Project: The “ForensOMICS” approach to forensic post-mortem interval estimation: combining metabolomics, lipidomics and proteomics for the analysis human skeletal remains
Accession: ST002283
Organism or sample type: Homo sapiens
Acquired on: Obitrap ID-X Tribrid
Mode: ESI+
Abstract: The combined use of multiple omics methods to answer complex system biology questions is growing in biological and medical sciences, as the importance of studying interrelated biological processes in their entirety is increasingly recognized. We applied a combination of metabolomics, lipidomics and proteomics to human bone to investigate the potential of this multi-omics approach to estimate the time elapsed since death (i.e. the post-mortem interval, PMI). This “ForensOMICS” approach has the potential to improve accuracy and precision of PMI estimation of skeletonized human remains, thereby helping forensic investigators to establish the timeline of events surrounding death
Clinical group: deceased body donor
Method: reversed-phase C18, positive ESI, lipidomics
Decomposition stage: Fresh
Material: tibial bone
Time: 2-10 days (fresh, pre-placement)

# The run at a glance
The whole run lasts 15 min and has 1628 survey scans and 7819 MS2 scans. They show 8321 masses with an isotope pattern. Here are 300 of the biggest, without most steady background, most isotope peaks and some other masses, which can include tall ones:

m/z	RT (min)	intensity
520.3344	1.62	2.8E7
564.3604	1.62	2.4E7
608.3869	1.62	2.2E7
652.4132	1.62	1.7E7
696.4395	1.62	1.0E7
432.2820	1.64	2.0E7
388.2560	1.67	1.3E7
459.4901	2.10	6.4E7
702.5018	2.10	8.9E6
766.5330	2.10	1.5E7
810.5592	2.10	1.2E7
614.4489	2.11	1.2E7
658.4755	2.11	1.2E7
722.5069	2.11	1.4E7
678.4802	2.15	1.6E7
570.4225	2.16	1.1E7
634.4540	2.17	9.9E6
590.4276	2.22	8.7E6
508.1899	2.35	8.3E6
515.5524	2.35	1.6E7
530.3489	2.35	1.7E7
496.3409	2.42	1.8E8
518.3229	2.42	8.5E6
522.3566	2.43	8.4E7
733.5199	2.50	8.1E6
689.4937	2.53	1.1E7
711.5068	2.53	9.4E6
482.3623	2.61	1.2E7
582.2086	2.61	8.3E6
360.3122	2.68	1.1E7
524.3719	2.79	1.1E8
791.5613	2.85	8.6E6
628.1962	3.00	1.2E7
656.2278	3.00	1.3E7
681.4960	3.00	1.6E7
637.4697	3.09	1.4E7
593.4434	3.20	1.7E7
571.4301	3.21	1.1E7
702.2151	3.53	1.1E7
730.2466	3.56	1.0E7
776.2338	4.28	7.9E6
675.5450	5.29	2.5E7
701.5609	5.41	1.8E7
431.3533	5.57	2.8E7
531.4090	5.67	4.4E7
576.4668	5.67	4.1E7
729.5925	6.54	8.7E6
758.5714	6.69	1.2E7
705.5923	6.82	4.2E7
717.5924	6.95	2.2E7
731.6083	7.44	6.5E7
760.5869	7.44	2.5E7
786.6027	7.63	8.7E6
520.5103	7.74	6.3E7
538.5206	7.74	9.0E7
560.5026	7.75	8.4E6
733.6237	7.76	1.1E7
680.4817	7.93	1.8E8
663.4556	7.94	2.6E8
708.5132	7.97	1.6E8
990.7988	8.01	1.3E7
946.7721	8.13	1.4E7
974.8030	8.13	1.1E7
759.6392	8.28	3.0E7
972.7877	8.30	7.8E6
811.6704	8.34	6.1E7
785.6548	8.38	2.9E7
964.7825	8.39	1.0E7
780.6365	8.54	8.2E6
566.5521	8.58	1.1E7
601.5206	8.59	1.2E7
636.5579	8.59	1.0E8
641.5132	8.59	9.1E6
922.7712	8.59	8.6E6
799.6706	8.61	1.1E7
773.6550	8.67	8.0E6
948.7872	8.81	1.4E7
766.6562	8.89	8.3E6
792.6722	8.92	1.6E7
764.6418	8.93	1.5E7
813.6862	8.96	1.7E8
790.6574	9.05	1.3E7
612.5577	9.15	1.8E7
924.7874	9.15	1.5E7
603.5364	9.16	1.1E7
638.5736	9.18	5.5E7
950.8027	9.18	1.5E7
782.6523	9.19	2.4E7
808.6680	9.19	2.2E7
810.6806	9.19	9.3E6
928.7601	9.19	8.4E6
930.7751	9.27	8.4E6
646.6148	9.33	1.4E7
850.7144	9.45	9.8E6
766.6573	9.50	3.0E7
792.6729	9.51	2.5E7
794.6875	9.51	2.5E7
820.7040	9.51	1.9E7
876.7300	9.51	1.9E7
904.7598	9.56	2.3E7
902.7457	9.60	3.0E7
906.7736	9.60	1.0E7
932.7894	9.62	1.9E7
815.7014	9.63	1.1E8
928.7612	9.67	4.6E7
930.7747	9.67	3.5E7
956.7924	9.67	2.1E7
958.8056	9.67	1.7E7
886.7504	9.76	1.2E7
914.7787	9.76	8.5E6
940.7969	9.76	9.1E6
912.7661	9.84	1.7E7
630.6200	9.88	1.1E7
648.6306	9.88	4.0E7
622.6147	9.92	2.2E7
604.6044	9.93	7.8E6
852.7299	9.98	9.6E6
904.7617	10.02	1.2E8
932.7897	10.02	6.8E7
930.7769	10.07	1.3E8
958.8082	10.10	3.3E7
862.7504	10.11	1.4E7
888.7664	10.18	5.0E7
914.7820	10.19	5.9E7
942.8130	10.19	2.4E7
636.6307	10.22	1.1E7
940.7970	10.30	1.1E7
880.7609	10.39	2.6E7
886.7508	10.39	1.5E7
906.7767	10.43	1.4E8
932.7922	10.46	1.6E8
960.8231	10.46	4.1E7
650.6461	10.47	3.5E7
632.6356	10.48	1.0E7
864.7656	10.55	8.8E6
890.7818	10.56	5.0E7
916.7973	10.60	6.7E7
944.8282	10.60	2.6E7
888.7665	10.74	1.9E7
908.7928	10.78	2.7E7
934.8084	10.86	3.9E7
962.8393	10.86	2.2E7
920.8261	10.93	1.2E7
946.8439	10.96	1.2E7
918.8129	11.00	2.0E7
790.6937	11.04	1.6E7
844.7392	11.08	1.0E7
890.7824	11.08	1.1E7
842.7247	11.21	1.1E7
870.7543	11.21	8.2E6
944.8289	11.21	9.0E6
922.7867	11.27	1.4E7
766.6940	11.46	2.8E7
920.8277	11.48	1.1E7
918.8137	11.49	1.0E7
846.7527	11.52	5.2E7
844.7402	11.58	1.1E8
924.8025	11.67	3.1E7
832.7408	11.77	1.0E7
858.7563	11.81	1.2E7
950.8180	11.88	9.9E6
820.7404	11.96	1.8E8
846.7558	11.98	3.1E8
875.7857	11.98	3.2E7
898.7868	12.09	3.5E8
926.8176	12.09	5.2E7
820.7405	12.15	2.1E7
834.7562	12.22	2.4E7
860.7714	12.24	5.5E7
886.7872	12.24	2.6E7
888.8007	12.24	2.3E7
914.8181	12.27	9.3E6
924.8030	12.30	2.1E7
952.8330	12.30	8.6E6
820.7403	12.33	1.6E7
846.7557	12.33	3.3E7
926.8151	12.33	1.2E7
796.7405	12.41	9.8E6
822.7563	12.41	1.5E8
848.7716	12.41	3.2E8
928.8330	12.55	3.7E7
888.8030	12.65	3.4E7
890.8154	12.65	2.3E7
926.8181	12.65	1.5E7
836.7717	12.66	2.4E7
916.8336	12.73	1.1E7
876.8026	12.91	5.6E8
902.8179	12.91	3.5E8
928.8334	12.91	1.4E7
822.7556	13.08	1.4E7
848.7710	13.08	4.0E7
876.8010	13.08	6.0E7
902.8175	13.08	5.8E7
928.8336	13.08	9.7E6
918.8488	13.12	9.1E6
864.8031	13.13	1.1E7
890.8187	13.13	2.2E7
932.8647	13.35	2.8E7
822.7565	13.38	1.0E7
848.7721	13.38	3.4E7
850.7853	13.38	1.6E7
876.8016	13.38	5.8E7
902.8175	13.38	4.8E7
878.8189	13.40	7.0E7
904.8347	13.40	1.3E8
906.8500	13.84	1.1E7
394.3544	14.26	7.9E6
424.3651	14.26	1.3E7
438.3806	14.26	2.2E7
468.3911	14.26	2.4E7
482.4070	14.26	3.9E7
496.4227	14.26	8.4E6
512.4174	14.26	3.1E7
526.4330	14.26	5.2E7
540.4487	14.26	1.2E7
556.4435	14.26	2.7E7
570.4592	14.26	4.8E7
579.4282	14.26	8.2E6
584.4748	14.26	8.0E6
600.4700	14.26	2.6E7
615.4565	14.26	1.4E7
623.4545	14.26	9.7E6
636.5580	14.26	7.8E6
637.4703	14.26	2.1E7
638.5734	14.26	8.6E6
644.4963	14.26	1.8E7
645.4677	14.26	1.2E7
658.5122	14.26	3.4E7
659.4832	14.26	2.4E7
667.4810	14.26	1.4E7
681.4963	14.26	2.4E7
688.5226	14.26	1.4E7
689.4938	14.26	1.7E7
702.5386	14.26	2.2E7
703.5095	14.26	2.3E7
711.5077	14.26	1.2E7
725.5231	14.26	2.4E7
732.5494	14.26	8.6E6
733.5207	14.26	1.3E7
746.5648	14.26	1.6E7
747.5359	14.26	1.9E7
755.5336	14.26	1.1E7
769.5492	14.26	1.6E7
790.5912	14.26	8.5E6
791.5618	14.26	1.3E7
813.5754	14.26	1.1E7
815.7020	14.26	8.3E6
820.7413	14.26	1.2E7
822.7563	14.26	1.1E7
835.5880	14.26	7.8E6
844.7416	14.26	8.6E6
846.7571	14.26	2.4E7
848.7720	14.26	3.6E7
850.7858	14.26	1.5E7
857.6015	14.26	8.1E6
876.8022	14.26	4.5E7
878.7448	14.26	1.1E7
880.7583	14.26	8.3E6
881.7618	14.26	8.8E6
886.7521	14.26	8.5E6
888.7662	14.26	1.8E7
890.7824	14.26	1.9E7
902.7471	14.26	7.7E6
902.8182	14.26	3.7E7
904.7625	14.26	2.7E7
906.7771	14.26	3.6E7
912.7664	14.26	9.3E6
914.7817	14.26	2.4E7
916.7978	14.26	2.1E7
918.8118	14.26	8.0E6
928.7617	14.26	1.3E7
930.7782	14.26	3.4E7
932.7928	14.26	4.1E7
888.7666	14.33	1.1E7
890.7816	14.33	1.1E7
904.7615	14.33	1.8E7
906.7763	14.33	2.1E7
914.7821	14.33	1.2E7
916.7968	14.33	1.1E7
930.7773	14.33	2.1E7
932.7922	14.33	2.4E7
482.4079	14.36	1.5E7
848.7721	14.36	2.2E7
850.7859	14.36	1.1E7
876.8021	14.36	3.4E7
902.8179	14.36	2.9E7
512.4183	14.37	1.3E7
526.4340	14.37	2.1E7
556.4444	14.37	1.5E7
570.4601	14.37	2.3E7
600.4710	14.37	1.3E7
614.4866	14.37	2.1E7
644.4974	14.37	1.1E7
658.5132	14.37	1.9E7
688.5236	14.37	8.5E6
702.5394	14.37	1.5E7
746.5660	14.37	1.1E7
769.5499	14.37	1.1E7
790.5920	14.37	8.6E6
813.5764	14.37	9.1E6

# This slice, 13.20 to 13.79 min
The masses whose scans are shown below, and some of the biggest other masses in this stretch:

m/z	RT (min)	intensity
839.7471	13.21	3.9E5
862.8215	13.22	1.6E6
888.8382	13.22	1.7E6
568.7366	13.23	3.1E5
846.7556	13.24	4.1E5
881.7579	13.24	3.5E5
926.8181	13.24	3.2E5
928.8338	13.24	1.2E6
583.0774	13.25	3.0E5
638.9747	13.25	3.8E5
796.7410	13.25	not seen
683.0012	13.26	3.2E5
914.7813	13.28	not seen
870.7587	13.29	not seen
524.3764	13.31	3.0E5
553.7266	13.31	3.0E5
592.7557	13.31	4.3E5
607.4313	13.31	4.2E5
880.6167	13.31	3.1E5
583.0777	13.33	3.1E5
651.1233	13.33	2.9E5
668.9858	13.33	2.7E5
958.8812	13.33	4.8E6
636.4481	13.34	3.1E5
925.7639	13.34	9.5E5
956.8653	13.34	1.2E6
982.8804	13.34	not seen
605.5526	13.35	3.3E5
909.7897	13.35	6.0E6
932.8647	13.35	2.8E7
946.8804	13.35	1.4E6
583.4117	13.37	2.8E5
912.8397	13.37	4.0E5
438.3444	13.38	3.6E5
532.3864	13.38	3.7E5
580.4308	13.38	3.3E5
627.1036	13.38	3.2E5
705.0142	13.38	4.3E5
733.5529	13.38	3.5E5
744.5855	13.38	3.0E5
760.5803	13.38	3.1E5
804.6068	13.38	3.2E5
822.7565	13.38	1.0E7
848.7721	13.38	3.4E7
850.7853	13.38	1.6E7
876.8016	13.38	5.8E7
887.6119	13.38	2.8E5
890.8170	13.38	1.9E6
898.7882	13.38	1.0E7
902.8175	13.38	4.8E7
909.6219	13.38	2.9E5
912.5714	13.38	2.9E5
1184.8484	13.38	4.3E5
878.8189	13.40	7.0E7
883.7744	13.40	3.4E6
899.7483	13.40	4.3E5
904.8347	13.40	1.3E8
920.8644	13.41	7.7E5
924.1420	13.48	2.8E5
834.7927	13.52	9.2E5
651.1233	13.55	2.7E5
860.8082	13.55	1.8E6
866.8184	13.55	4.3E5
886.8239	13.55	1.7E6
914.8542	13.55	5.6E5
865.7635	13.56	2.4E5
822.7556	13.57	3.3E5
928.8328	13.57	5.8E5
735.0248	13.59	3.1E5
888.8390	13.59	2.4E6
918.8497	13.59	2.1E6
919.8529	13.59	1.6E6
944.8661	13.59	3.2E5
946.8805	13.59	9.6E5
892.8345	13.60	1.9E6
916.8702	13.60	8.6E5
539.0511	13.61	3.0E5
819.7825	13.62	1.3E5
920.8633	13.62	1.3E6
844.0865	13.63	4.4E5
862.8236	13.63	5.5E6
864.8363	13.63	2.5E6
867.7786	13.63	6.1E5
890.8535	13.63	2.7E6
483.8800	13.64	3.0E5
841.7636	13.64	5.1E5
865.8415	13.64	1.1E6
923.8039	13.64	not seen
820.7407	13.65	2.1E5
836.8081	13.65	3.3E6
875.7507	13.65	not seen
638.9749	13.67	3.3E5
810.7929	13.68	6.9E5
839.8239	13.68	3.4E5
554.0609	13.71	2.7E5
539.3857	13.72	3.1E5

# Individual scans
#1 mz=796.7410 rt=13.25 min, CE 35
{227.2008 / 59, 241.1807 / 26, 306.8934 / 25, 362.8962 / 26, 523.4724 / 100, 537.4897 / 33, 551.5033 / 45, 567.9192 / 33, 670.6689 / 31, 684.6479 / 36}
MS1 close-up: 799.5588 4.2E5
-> The ion is C49H98NO6+. Class: Glycerolipids.
Peak formulas, by exact mass:
- 227.2008 = C14H27O2+
- 241.1807 = C14H25O3+
- 523.4724 = C33H63O4+
- 537.4897 = C34H65O4+
- 551.5033 = C35H67O4+
- 670.6689 = C42H88NO4+
- 684.6479 = C42H86NO5+

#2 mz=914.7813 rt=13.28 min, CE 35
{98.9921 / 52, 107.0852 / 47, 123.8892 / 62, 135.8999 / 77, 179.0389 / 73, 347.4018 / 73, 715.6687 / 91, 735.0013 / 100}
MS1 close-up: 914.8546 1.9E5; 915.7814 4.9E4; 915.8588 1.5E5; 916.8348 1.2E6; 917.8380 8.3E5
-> The ion is C57H104NO7+. This scan alone may not settle the call. Some main peaks are unassigned, so the spectrum may be mixed.

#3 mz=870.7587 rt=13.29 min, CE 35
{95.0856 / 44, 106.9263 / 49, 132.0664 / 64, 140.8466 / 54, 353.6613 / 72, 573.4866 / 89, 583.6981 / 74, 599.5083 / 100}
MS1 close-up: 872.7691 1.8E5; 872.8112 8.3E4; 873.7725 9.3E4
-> Ion formula probably C55H100NO6+.

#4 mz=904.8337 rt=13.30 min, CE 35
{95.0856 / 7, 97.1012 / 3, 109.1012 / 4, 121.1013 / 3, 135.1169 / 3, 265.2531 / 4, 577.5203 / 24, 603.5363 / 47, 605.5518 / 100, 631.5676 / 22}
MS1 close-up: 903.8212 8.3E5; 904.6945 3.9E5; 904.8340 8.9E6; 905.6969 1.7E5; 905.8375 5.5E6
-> [M+NH4]+ of TG 54:2, C57H106O6 (rule-based lipid annotation).
Peak formulas, by exact mass:
- 95.0856 = C7H11+
- 265.2531 = C18H33O+
- 577.5203 = C37H69O4+
- 603.5363 = C39H71O4+
- 605.5518 = C39H73O4+
- 631.5676 = C41H75O4+

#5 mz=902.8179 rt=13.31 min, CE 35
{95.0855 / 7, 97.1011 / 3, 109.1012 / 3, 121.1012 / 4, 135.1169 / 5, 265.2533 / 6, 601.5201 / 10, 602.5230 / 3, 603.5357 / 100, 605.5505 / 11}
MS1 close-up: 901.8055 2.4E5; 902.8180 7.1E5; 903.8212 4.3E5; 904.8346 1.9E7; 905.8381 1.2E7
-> Lipid: TG 54:3 (C57H104O6, [M+NH4]+).
Peak formulas, by exact mass:
- 95.0855 = C7H11+
- 121.1012 = C9H13+
- 135.1169 = C10H15+
- 265.2533 = C18H33O+
- 601.5201 = C39H69O4+
- 603.5357 = C39H71O4+
- 605.5505 = C39H73O4+

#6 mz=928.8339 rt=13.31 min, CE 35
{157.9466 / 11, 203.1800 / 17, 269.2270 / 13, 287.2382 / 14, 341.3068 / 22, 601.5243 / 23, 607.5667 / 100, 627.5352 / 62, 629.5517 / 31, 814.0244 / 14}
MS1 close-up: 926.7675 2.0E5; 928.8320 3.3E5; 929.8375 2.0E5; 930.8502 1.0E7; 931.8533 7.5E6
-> The ion is C59H110NO6+. Class: Glycerolipids.
Peak formulas, by exact mass:
- 203.1800 = C15H23+
- 269.2270 = C20H29+
- 287.2382 = C20H31O+
- 341.3068 = C24H39N+•
- 607.5667 = C39H75O4+
- 627.5352 = C41H71O4+
- 629.5517 = C41H73O4+

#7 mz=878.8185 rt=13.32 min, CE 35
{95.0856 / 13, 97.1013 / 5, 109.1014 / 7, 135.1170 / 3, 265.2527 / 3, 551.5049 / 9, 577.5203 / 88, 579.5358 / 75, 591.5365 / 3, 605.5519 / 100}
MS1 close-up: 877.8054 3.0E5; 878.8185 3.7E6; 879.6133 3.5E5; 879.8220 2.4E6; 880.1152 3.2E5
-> Level 3: TG 52:1 | C55H104O6 | [M+NH4]+.
Peak formulas, by exact mass:
- 95.0856 = C7H11+
- 97.1013 = C7H13+
- 109.1014 = C8H13+
- 551.5049 = C35H67O4+
- 577.5203 = C37H69O4+
- 579.5358 = C37H71O4+
- 605.5519 = C39H73O4+

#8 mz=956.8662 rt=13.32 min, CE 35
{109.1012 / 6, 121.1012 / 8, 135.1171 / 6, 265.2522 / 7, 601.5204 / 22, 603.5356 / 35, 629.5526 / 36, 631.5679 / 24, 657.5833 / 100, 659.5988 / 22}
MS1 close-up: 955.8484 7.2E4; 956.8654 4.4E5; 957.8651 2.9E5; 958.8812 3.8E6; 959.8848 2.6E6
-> Lipid: TG 58:4 (C61H110O6, [M+NH4]+).
Peak formulas, by exact mass:
- 109.1012 = C8H13+
- 121.1012 = C9H13+
- 135.1171 = C10H15+
- 265.2522 = C18H33O+
- 601.5204 = C39H69O4+
- 603.5356 = C39H71O4+
- 629.5526 = C41H73O4+
- 631.5679 = C41H75O4+
- 657.5833 = C43H77O4+
- 659.5988 = C43H79O4+

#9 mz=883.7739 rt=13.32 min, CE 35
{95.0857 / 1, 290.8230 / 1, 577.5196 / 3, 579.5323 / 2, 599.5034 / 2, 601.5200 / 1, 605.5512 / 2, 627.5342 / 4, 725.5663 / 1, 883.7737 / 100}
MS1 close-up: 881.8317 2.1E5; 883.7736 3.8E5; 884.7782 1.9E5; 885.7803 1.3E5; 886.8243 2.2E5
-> Appears at about the same time as scan 7, and together they fit one molecule, C55H104O6, as [M+NH4]+ there and [M+Na]+ here. That would make the ion C55H104NaO6+.
Peak formulas, by exact mass:
- 95.0857 = C7H11+
- 577.5196 = C37H69O4+
- 579.5323 = C35H72NaO4+
- 599.5034 = C37H68NaO4+
- 601.5200 = C39H69O4+
- 605.5512 = C39H73O4+
- 627.5342 = C39H72NaO4+
- 883.7737 = C55H104NaO6+ (precursor)

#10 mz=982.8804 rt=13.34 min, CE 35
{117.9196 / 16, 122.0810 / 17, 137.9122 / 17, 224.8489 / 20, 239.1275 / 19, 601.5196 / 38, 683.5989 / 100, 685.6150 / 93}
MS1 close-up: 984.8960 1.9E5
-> Lipid: TG 60:5 (C63H112O6, [M+NH4]+).
Peak formulas, by exact mass:
- 122.0810 = C4H12NO3+
- 239.1275 = C13H19O4+
- 601.5196 = C39H69O4+
- 683.5989 = C45H79O4+
- 685.6150 = C45H81O4+

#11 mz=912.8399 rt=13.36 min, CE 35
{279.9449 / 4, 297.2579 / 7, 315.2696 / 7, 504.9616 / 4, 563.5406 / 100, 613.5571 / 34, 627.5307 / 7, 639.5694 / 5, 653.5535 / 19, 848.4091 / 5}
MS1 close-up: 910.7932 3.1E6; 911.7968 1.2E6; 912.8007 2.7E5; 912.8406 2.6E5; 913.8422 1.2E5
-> Ion C59H110NO5+, likely [M+NH4]+ of C59H106O5; structure open. Class: Glycerolipids.
Peak formulas, by exact mass:
- 297.2579 = C22H33+
- 315.2696 = C22H35O+
- 563.5406 = C37H71O3+
- 613.5571 = C41H73O3+
- 639.5694 = C43H75O3+

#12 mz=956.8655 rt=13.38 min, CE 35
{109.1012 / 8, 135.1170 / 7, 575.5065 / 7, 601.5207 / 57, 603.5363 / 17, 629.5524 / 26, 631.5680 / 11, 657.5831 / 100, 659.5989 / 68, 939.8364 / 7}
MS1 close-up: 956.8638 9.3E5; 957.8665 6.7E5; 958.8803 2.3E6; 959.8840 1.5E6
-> triacylglycerol; TG 58:4; C61H110O6; [M+NH4]+. Sum composition; the individual chains are not resolved.
Peak formulas, by exact mass:
- 109.1012 = C8H13+
- 135.1170 = C10H15+
- 601.5207 = C39H69O4+
- 603.5363 = C39H71O4+
- 629.5524 = C41H73O4+
- 631.5680 = C41H75O4+
- 657.5831 = C43H77O4+
- 659.5989 = C43H79O4+
- 939.8364 = C61H111O6+ loss of NH3

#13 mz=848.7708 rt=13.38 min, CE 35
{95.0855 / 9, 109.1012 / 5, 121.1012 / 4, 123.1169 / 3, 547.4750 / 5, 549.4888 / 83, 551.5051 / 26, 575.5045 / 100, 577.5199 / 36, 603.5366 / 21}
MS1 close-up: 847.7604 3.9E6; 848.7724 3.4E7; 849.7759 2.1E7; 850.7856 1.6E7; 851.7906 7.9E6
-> Lipid: TG 50:2 (C53H98O6, [M+NH4]+).
Peak formulas, by exact mass:
- 95.0855 = C7H11+
- 109.1012 = C8H13+
- 121.1012 = C9H13+
- 549.4888 = C35H65O4+
- 551.5051 = C35H67O4+
- 575.5045 = C37H67O4+
- 577.5199 = C37H69O4+
- 603.5366 = C39H71O4+

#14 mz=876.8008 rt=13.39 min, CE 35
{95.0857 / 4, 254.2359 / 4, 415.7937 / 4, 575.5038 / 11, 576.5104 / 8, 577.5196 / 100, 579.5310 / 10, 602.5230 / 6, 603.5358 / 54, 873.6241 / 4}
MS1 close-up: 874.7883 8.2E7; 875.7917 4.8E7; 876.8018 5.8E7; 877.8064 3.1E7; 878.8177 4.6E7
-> Lipid: TG 52:2 (C55H102O6, [M+NH4]+).
Peak formulas, by exact mass:
- 95.0857 = C7H11+
- 575.5038 = C37H67O4+
- 577.5196 = C37H69O4+
- 603.5358 = C39H71O4+

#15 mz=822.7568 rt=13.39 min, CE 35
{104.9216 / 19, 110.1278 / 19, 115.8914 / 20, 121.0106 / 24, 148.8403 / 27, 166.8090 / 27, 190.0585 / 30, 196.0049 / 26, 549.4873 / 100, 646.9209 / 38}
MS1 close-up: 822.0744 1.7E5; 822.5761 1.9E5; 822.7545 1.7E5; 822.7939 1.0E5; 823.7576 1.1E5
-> Ion C51H100NO6+, likely [M+NH4]+ of C51H96O6; structure open. Some main peaks are unassigned, so the spectrum may be mixed. The spectrum may be mixed.

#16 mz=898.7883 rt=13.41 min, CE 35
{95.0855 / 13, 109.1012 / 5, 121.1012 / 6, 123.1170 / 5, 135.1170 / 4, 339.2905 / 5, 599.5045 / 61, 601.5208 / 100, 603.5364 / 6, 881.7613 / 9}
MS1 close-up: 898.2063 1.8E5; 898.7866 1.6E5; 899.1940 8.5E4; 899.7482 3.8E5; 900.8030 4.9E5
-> The ion is C55H105NNaO6+. This ion alone may not settle the call.
Peak formulas, by exact mass:
- 95.0855 = C7H11+
- 109.1012 = C8H13+
- 121.1012 = C9H13+
- 123.1170 = C9H15+
- 135.1170 = C10H15+
- 339.2905 = C21H39O3+
- 601.5208 = C39H69O4+
- 603.5364 = C39H71O4+

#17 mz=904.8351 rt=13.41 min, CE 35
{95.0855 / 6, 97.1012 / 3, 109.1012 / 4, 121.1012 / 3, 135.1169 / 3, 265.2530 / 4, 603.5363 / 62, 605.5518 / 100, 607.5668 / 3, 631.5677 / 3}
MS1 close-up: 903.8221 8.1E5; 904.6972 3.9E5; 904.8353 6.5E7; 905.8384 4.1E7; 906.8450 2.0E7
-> Level 3: TG 54:2 | C57H106O6 | [M+NH4]+.
Peak formulas, by exact mass:
- 95.0855 = C7H11+
- 265.2530 = C18H33O+
- 603.5363 = C39H71O4+
- 605.5518 = C39H73O4+

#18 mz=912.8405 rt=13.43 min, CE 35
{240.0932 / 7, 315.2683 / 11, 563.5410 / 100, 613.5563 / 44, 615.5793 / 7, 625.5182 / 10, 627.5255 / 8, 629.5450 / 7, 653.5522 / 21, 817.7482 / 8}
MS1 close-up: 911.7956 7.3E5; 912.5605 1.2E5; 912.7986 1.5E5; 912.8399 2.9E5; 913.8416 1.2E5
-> Ion C59H110NO5+, likely [M+NH4]+ of C59H106O5; structure open. Class: Glycerolipids.
Peak formulas, by exact mass:
- 315.2683 = C22H35O+
- 563.5410 = C37H71O3+
- 613.5563 = C41H73O3+

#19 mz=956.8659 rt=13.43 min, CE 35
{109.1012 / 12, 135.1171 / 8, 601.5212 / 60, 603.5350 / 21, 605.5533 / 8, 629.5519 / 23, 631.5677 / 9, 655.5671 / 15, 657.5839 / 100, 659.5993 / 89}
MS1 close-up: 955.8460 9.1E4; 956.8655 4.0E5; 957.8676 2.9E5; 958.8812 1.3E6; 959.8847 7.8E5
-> Lipid: TG 58:4 (C61H110O6, [M+NH4]+).
Peak formulas, by exact mass:
- 109.1012 = C8H13+
- 135.1171 = C10H15+
- 601.5212 = C39H69O4+
- 603.5350 = C39H71O4+
- 629.5519 = C41H73O4+
- 631.5677 = C41H75O4+
- 655.5671 = C43H75O4+
- 657.5839 = C43H77O4+
- 659.5993 = C43H79O4+

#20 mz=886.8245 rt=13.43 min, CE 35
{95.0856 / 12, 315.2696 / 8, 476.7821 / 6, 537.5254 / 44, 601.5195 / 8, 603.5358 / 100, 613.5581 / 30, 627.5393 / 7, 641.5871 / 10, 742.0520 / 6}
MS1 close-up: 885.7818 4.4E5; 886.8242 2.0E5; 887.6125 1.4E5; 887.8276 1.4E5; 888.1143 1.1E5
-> Ion formula probably C57H108NO5+.
Peak formulas, by exact mass:
- 95.0856 = C7H11+
- 315.2696 = C22H35O+
- 537.5254 = C35H69O3+
- 601.5195 = C39H69O4+
- 603.5358 = C39H71O4+
- 613.5581 = C41H73O3+
- 641.5871 = C43H77O3+

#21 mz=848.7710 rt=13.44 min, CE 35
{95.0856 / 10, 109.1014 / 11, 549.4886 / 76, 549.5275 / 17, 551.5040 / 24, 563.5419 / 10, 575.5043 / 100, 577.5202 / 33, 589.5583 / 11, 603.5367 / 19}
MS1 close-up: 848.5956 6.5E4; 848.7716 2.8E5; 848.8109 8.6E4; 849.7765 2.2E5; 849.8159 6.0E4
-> Lipid: TG 50:2 (C53H98O6, [M+NH4]+).
Peak formulas, by exact mass:
- 95.0856 = C7H11+
- 109.1014 = C8H13+
- 549.4886 = C35H65O4+
- 551.5040 = C35H67O4+
- 563.5419 = C37H71O3+
- 575.5043 = C37H67O4+
- 577.5202 = C37H69O4+
- 603.5367 = C39H71O4+

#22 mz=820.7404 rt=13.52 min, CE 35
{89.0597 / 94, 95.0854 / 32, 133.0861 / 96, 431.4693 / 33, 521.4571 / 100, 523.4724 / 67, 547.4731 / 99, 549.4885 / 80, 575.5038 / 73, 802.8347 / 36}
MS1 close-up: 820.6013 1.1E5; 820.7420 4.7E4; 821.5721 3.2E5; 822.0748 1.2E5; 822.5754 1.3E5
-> The ion is C51H98NO6+. Class: Glycerolipids.
Peak formulas, by exact mass:
- 95.0854 = C7H11+
- 521.4571 = C33H61O4+
- 523.4724 = C33H63O4+
- 547.4731 = C35H63O4+
- 549.4885 = C35H65O4+
- 575.5038 = C37H67O4+

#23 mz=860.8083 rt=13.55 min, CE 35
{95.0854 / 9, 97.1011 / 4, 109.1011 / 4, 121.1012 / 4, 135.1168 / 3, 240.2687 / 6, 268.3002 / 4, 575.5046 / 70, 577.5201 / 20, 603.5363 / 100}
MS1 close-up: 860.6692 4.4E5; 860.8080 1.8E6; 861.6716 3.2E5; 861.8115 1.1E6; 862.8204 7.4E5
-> Ion C55H106NO5+, likely [M+NH4]+ of C55H102O5; structure open. Class: Glycerolipids.
Peak formulas, by exact mass:
- 95.0854 = C7H11+
- 240.2687 = C16H34N+
- 575.5046 = C37H67O4+
- 577.5201 = C37H69O4+
- 603.5363 = C39H71O4+

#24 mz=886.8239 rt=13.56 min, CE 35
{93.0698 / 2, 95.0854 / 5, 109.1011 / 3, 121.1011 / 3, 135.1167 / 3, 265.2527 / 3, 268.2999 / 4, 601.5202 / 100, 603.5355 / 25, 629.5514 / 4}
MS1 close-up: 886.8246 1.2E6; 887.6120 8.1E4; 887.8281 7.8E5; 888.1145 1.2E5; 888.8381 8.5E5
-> Ion C57H108NO5+, likely [M+NH4]+ of C57H104O5; structure open. Class: Glycerolipids.
Peak formulas, by exact mass:
- 95.0854 = C7H11+
- 601.5202 = C39H69O4+
- 603.5355 = C39H71O4+
- 629.5514 = C41H73O4+

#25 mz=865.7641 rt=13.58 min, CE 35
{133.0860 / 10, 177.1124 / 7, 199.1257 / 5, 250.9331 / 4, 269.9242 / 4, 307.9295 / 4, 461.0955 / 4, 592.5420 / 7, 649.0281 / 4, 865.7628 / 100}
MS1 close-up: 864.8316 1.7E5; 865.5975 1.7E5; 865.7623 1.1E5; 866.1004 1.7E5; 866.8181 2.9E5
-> Appears at about the same time as scan 23, and the two masses fit one molecule, C55H102O5, as [M+NH4]+ there and [M+Na]+ here. The ion is then C55H102NaO5+.

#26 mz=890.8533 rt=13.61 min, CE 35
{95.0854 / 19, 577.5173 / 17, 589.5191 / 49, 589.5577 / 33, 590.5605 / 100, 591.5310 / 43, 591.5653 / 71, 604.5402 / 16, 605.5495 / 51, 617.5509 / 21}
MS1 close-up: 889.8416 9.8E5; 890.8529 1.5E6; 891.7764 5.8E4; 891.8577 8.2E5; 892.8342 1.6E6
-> The ion is C57H112NO5+. This scan alone may not settle the call.

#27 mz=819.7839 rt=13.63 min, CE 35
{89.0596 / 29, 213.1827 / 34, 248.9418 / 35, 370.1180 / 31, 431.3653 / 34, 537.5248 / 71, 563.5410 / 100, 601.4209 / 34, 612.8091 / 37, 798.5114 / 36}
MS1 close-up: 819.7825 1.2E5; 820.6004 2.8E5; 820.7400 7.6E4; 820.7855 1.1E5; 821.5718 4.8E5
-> Ion formula probably C53H103O5+. This scan alone may not settle the call.

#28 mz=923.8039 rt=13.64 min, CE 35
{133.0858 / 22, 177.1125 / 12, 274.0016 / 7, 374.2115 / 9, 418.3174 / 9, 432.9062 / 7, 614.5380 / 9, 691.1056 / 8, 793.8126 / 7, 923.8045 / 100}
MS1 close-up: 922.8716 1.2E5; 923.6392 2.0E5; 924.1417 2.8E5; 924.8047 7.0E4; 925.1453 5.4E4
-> The ion is C58H108NaO6+. This ion alone may not settle the call.

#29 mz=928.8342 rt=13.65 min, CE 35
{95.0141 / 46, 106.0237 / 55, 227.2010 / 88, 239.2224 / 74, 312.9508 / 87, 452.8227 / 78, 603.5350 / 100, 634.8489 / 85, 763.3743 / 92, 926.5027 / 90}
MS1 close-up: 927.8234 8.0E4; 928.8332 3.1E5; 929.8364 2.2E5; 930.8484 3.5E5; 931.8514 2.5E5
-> Ion C59H110NO6+, likely [M+NH4]+ of C59H106O6; structure open. Some main peaks are unassigned, so the spectrum may be mixed.

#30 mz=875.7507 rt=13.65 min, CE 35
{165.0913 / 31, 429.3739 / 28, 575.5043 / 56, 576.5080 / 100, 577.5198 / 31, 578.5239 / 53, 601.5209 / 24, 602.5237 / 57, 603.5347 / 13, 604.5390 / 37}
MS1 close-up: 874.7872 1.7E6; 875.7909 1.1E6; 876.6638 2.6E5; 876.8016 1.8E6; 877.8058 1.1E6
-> Small ions: 165.0913 C10H13O2+.

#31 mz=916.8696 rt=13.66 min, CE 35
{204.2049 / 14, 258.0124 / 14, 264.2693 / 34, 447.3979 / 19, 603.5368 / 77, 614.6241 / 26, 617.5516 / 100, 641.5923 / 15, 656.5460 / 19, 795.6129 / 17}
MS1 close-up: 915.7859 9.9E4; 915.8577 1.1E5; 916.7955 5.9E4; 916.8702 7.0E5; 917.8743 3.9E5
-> Ion formula probably C59H114NO5+. This scan alone may not settle the call.
Peak formulas, by exact mass:
- 264.2693 = C18H34N+
- 447.3979 = C33H51+
- 603.5368 = C39H71O4+
- 614.6241 = C42H80NO+
- 617.5516 = C40H73O4+

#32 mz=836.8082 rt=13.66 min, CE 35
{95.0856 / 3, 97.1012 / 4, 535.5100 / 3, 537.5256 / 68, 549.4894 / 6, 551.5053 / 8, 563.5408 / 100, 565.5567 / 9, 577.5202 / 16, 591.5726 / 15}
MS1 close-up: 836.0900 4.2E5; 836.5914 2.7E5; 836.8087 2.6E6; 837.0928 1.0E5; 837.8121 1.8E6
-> Ion formula probably C53H106NO5+.
Peak formulas, by exact mass:
- 537.5256 = C35H69O3+
- 551.5053 = C35H67O4+
- 563.5408 = C37H71O3+
- 565.5567 = C37H73O3+
- 591.5726 = C39H75O3+

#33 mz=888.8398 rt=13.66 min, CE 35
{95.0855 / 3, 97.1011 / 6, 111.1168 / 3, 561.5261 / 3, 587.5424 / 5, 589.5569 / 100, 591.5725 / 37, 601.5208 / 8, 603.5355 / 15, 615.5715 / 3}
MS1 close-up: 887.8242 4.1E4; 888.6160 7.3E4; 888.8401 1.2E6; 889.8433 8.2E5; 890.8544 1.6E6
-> Ion formula probably C57H110NO5+.
Peak formulas, by exact mass:
- 97.1011 = C7H13+
- 587.5424 = C39H71O3+
- 589.5569 = C39H73O3+
- 591.5725 = C39H75O3+
- 603.5355 = C39H71O4+

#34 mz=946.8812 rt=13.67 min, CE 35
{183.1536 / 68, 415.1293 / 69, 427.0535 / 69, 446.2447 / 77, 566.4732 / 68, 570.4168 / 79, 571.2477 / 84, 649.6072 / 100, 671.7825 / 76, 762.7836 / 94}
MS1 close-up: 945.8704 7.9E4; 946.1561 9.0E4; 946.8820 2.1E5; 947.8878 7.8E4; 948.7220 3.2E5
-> The ion is C60H116NO6+.

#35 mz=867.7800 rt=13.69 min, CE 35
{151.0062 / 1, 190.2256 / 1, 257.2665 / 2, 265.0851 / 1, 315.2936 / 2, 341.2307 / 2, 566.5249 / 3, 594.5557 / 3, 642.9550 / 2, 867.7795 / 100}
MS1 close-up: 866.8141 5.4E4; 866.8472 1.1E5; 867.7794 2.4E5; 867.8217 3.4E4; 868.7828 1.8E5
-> The ion is C55H104NaO5+. This ion alone may not settle the call.

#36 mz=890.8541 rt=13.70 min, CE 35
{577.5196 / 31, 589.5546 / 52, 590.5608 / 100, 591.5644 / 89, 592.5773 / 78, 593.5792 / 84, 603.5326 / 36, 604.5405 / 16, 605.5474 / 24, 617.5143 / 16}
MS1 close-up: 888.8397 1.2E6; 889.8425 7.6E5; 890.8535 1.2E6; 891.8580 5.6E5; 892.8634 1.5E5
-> The ion is C57H112NO5+.

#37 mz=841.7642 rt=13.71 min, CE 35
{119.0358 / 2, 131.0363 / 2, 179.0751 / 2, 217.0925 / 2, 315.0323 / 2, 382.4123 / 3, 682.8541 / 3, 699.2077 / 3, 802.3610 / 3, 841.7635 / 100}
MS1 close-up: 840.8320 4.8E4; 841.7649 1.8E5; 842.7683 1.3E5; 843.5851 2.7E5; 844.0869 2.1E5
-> Ion formula probably C53H102NaO5+. This ion alone may not settle the call.

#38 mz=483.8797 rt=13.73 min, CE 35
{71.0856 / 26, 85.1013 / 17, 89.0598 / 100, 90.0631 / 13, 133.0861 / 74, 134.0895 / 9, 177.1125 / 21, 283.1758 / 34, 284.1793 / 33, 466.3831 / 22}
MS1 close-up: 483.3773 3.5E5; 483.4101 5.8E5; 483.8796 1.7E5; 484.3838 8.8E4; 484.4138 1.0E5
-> Small ions: 89.0598 C4H9O2+, 85.1013 C6H13+, 71.0856 C5H11+. Commonly read as 89.0598 (polyethylene glycol unit), though other structures fit. The spectrum may be mixed.

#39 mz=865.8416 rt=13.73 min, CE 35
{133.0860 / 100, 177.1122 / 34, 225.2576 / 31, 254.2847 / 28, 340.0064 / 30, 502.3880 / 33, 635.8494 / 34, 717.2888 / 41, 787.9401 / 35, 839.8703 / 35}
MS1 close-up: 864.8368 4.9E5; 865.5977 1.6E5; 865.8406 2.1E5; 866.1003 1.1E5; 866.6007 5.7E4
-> Ion formula probably C55H110NO5+. What was isolated is the M+1 isotope of that ion. The spectrum may be mixed.

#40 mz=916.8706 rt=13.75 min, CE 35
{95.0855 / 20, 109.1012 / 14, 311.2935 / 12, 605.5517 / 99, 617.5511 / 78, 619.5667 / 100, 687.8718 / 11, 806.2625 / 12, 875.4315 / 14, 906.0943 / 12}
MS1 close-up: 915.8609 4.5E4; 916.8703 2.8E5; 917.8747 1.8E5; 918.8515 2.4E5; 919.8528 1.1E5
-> Ion formula probably C59H114NO5+.
Peak formulas, by exact mass:
- 95.0855 = C7H11+
- 109.1012 = C8H13+
- 311.2935 = C20H39O2+
- 605.5517 = C39H73O4+
- 617.5511 = C40H73O4+
- 619.5667 = C40H75O4+

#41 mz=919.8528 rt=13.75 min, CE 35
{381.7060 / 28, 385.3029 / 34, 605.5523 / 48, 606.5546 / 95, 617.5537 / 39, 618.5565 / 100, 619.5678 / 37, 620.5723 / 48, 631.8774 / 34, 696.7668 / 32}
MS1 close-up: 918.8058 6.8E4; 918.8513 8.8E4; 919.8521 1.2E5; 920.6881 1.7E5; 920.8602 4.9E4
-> The ion is C58H112NO6+. What was isolated is the M+1 isotope of that ion.

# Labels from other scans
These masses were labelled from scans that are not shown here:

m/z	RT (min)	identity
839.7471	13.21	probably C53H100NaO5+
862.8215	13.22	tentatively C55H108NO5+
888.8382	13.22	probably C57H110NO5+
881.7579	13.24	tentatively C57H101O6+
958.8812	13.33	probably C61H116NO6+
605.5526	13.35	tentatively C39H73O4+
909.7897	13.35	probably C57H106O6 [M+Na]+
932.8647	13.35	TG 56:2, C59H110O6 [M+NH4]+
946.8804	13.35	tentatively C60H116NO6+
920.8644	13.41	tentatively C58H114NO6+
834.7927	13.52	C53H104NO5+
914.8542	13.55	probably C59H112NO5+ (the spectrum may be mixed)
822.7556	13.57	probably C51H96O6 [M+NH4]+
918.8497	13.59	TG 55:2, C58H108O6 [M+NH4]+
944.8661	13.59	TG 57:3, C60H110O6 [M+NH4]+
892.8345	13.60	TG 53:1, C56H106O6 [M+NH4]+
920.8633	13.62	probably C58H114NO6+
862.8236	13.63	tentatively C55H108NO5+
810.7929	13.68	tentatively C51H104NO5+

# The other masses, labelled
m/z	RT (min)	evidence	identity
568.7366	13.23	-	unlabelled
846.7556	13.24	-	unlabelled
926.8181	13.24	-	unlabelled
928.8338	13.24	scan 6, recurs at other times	C59H110NO6+ (perhaps background, or a peak's tail)
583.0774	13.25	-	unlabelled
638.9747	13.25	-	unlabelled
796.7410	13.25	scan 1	C49H98NO6+ (not in the survey scan, so doubtful)
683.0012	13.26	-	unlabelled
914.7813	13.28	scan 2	probably C57H104NO7+ (the spectrum may be mixed) (not in the survey scan, so doubtful)
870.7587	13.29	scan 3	tentatively C55H100NO6+ (not in the survey scan, so doubtful)
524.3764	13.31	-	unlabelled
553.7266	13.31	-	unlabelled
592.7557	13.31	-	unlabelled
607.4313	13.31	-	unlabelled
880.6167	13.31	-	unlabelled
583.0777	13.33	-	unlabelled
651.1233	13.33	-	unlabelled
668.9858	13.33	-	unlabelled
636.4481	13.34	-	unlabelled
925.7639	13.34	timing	probably [M+K]+ of the molecule that gives 909.7897 (C57H106O6)
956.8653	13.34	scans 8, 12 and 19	TG 58:4, C61H110O6 [M+NH4]+
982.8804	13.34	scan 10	TG 60:5, C63H112O6 [M+NH4]+ (not in the survey scan, so doubtful)
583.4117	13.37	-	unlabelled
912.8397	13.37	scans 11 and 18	probably C59H106O5 [M+NH4]+
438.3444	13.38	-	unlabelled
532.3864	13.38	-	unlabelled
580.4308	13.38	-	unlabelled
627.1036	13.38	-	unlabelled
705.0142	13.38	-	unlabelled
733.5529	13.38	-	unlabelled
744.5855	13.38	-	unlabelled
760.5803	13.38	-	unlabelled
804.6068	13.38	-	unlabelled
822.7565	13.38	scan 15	probably C51H96O6 [M+NH4]+ (the spectrum may be mixed)
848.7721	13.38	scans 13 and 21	TG 50:2, C53H98O6 [M+NH4]+
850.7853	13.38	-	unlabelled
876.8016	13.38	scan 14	TG 52:2, C55H102O6 [M+NH4]+
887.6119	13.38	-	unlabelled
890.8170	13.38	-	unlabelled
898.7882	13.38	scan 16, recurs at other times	probably C55H105NNaO6+ (perhaps background, or a peak's tail)
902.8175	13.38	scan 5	TG 54:3, C57H104O6 [M+NH4]+
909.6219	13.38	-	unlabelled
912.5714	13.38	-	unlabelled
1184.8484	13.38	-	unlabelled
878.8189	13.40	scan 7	TG 52:1, C55H104O6 [M+NH4]+
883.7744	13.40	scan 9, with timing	probably [M+Na]+ of the molecule that gives 878.8189 (TG 52:1)
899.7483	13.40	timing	probably [M+K]+ of the molecule that gives 878.8189 (TG 52:1)
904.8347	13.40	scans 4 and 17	TG 54:2, C57H106O6 [M+NH4]+
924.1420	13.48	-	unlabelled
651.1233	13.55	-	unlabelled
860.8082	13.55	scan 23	probably C55H102O5 [M+NH4]+
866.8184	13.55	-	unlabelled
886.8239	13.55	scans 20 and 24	probably C57H104O5 [M+NH4]+
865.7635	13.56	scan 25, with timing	probably [M+Na]+ of the molecule that gives 860.8082 (C55H102O5)
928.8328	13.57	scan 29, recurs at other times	probably C59H106O6 [M+NH4]+ (the spectrum may be mixed) (perhaps background, or a peak's tail)
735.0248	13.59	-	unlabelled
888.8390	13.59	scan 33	tentatively C57H110NO5+
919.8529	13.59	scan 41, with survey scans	probably an isotope peak of 918.8497
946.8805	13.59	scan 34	probably C60H116NO6+
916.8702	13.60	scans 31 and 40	tentatively C59H114NO5+
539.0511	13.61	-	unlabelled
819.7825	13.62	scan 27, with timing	probably [M+H]+ of the molecule that gives 841.7636 (tentatively C53H102O5)
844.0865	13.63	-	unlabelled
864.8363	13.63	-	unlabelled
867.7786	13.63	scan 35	probably C55H104NaO5+
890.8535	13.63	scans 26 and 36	probably C57H112NO5+
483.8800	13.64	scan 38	unlabelled
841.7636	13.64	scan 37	tentatively C53H102NaO5+, which with 819.7825 and 836.8081 fits [M+Na]+ of C53H102O5
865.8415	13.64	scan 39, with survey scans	probably an isotope peak of 864.8363
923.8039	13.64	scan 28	probably C58H108NaO6+ (not in the survey scan, so doubtful)
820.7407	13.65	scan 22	C51H98NO6+
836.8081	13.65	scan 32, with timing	probably [M+NH4]+ of the molecule that gives 841.7636 (tentatively C53H102O5)
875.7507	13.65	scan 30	unlabelled
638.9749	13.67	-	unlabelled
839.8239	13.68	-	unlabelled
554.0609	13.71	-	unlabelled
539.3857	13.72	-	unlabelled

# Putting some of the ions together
- At 13.35 min, 2 masses probably come from one molecule, C57H106O6: 909.7897 [M+Na]+ and 925.7639 [M+K]+.
- At 13.40 min, 3 masses probably come from one molecule, TG 52:1 (C55H104O6): 878.8189 [M+NH4]+, 883.7744 [M+Na]+ and 899.7483 [M+K]+.
- At 13.55 min, 2 masses probably come from one molecule, C55H102O5: 860.8082 [M+NH4]+ and 865.7635 [M+Na]+.
- At 13.64 min, 3 masses probably come from one molecule, C53H102O5: 841.7636 [M+Na]+, 819.7825 [M+H]+ and 836.8081 [M+NH4]+.